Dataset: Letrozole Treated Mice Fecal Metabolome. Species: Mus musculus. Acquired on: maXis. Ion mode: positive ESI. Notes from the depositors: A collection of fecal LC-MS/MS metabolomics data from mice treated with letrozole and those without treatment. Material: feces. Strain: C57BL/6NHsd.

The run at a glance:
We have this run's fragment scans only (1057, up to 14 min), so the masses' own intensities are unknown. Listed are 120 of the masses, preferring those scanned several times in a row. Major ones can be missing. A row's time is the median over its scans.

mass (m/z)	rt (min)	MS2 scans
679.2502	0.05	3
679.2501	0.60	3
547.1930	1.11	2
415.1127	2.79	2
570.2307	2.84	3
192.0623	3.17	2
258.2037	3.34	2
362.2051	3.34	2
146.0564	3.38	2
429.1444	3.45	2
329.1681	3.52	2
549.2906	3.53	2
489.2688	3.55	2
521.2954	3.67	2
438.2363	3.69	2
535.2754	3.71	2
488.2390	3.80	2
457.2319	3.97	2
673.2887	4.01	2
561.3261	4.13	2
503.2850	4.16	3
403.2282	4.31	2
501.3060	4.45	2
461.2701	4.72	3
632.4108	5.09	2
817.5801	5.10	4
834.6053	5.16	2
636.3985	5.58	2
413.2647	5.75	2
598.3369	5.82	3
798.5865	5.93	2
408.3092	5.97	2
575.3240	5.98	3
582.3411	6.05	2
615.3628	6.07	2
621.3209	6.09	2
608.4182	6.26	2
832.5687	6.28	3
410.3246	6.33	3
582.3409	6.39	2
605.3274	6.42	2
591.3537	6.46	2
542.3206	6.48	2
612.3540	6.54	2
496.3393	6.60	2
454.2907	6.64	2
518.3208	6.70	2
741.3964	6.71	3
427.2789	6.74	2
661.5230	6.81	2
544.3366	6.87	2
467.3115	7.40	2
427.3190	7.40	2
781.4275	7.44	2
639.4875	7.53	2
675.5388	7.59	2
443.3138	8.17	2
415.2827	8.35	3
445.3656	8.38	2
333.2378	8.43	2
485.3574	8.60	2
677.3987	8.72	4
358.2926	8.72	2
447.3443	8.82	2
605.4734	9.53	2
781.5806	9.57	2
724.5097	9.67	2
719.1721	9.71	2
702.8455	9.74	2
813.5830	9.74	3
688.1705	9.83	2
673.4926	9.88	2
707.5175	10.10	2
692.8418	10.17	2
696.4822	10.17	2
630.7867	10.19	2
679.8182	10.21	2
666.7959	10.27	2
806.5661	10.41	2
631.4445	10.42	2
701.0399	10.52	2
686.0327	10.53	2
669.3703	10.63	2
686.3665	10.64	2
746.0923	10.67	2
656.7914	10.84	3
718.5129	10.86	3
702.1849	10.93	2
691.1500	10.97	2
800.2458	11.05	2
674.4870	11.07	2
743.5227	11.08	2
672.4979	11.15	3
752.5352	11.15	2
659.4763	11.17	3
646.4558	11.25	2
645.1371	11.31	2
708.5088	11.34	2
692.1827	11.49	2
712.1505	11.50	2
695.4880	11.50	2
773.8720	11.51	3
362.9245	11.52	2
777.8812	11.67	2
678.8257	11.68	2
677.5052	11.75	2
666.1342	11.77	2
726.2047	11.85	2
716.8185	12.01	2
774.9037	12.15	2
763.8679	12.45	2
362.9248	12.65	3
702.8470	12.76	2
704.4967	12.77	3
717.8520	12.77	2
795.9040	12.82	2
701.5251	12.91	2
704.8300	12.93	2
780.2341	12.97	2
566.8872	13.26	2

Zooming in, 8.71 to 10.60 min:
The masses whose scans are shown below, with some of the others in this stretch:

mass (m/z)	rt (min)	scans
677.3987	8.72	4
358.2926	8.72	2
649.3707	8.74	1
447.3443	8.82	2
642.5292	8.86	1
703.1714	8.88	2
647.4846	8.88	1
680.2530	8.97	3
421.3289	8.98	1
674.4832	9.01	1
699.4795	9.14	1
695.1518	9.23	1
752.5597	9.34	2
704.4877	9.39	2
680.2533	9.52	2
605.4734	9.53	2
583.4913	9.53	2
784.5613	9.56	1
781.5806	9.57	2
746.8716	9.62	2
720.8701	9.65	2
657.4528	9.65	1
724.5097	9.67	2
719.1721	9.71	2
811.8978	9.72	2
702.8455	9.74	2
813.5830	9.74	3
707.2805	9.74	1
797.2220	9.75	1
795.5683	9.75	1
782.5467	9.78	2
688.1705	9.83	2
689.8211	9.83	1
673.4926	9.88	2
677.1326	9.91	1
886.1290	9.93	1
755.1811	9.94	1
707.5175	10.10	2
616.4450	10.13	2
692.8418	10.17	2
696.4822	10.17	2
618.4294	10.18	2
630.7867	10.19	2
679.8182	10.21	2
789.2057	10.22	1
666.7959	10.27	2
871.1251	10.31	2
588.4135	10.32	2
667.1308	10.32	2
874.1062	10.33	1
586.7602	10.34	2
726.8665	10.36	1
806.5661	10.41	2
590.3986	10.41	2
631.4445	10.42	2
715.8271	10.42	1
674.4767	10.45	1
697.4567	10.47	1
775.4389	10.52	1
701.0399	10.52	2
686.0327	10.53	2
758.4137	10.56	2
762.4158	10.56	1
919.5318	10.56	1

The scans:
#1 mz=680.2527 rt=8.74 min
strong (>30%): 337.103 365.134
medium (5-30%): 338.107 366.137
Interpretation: Tentative formulas, best first: C32H42NO15+, score 0.34.

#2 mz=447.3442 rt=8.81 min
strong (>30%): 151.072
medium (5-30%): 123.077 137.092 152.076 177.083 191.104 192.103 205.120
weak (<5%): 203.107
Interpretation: Ion formula probably C28H47O4+. A better scan would help confirm this. Much of the strong signal is not assigned to this ion.

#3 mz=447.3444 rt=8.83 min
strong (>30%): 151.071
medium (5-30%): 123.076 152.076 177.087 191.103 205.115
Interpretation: Ion formula probably C28H47O4+. A better scan would help confirm this. Much of the strong signal is not assigned to this ion.

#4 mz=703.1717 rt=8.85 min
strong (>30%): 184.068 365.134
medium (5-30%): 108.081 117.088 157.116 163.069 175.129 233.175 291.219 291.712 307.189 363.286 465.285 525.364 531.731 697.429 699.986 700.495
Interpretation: Unassigned.

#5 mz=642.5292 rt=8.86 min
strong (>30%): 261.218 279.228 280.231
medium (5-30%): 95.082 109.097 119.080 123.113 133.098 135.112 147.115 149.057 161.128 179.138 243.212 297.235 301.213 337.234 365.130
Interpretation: Ion formula probably C37H72NO7+. A better scan would help confirm this.

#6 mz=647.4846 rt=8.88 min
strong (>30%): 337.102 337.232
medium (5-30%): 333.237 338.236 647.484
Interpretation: Ion formula probably C37H68NaO7+. Another ion of the same compound would help confirm this.

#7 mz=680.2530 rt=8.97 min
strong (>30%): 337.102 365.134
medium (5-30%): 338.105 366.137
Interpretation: Tentative formulas, best first: C32H42NO15+, score 0.32.

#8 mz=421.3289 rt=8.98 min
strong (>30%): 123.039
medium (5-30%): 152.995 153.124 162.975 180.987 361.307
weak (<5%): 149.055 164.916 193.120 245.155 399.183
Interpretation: Ion formula probably C26H45O4+. Much of the strong signal is not assigned to this ion.

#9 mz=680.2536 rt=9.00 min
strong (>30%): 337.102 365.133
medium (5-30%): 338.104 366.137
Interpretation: Tentative formulas, best first: C32H42NO15+, score 0.27.

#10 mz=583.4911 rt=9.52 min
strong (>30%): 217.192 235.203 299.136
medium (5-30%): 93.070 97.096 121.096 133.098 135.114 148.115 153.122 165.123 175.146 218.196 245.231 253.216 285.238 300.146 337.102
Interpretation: By mass alone: 121.096 C4H13N2O2+.

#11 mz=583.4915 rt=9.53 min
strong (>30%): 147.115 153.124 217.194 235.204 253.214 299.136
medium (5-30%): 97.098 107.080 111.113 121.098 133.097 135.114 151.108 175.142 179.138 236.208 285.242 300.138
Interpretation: By mass alone: 147.115 C11H15+.

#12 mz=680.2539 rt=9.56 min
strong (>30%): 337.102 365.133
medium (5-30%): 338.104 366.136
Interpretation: Tentative formulas, best first: C32H42NO15+, score 0.34.

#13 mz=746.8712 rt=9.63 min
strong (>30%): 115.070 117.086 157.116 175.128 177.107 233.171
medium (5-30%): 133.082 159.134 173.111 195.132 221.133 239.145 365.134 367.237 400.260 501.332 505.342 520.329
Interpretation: No annotation.

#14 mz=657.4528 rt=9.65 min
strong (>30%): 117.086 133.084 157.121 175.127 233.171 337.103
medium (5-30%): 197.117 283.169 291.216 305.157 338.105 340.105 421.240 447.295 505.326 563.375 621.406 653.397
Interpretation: Ion formula probably C34H66NaO10+. This spectrum alone may not be enough to confirm it.

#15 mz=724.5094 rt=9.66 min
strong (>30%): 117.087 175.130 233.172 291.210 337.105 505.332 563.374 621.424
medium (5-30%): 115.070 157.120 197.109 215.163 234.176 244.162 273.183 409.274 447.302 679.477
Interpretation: Unassigned.

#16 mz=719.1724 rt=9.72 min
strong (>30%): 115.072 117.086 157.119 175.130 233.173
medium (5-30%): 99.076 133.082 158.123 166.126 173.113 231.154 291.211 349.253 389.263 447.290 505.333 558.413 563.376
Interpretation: No confident match or formula.

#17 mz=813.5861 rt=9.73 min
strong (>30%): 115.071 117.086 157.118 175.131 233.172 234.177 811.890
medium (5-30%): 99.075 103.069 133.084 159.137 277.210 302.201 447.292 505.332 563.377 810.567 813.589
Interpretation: By mass alone: 159.137 C9H19O2+.

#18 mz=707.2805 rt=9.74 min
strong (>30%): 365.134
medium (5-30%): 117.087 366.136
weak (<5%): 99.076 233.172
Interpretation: [2M+Na]+ of C20H22O5; best candidate, uncertain: Di(propylene glycol) dibenzoate, CC(COCC(C)OC(=O)c1ccccc1)OC(=O)c1ccccc1. Another ion of the same compound would help confirm this. Confidence 0.51.
Peaks:
m/z 233.172 C12H25O4+

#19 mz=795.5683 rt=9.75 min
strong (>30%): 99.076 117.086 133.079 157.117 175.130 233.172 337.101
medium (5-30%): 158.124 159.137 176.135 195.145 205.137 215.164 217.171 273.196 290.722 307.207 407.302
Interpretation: By mass alone: 159.137 C9H19O2+.

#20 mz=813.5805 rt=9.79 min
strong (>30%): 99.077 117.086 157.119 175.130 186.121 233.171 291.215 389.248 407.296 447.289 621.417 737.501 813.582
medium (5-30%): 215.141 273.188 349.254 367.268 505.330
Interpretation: Not annotated.

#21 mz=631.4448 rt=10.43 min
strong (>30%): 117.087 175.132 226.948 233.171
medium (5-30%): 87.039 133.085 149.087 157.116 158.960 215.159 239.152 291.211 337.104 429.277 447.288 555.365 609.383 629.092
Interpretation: By mass alone: 133.085 C6H13O3+.

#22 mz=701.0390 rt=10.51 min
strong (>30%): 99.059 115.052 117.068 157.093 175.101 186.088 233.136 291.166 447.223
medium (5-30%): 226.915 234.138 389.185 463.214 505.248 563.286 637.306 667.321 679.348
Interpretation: By mass alone: 117.068 C9H9+, 115.052 C9H7+.

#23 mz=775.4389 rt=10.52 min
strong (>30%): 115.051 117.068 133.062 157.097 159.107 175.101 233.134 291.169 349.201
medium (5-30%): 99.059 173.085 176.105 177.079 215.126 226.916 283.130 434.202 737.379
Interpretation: By mass alone: 117.068 C9H9+.

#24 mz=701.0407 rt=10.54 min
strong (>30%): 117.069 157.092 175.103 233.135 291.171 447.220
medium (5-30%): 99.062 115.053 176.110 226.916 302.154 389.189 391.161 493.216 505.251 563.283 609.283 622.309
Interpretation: By mass alone: 117.069 C9H9+, 115.053 C9H7+.

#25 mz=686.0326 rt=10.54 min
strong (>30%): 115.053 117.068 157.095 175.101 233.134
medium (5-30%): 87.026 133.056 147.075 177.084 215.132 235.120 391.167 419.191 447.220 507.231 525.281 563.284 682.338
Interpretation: By mass alone: 147.075 C5H11N2O3+, 117.068 C9H9+, 115.053 C9H7+.

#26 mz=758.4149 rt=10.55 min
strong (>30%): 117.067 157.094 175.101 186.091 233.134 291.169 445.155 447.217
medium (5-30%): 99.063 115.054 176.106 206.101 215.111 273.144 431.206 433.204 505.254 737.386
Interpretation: By mass alone: 115.054 C9H7+.

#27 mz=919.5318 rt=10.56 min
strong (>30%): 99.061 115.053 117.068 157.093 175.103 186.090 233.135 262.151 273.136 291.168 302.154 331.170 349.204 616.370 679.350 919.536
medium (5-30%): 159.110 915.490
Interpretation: By mass alone: 117.068 C9H9+, 115.053 C9H7+.

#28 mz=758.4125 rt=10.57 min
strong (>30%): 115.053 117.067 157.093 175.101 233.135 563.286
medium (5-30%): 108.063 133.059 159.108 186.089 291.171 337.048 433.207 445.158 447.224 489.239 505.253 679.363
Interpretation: Level 4: C41H50F3N9O2 | [M+H]+.
Peaks:
m/z 175.101 C8H13F2N2+

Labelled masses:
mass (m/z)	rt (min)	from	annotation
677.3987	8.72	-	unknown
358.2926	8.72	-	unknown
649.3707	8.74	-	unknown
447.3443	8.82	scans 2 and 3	tentatively C28H47O4+ (the spectrum may be mixed)
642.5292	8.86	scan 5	tentatively C37H72NO7+
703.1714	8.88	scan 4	unknown
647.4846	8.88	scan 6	tentatively C37H68NaO7+
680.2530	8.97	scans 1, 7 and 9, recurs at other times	unknown (perhaps background, or a peak's tail)
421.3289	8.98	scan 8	tentatively C26H45O4+ (the spectrum may be mixed)
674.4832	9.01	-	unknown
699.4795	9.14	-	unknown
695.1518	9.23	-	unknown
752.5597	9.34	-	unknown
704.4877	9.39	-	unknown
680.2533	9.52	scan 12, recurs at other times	unknown (perhaps background, or a peak's tail)
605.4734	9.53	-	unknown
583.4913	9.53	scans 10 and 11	unknown
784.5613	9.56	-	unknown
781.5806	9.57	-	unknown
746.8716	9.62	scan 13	unknown
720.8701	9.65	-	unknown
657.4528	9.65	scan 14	tentatively C34H66NaO10+
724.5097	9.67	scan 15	unknown
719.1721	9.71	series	probably an ethoxylated polymer, in a series 44.026 Da apart in neutral mass
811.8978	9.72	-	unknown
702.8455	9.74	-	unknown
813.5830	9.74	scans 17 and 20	unknown
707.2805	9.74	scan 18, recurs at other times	tentatively Di(propylene glycol) dibenzoate, C20H22O5 [2M+Na]+, usually a lab contaminant (perhaps background, or a peak's tail)
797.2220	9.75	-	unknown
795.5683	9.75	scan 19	unknown
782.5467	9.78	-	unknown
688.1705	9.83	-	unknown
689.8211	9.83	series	probably an ethoxylated polymer, in a series 44.026 Da apart in neutral mass
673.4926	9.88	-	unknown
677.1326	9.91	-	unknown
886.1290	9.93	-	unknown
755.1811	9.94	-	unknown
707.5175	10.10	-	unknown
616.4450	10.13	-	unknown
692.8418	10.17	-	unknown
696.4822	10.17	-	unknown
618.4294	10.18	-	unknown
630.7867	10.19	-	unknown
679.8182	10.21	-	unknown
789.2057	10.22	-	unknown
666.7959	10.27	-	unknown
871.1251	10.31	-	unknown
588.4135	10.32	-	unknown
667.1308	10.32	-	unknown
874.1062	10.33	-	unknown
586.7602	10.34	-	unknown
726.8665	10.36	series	probably an ethoxylated polymer, in a series 44.026 Da apart in neutral mass
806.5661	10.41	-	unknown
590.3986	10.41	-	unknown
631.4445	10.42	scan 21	unknown
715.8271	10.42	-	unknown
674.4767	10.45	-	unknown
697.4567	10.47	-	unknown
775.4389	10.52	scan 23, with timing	probably [M+NH4]+ of the molecule that gives 758.4137 (C41H50F3N9O2)
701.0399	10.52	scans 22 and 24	unknown
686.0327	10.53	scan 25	unknown
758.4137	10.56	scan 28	probably C41H50F3N9O2 [M+H]+
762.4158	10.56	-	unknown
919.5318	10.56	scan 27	unknown

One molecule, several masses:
- At 10.56 min, 2 masses probably come from one molecule, C41H50F3N9O2: 758.4137 [M+H]+ and 775.4389 [M+NH4]+.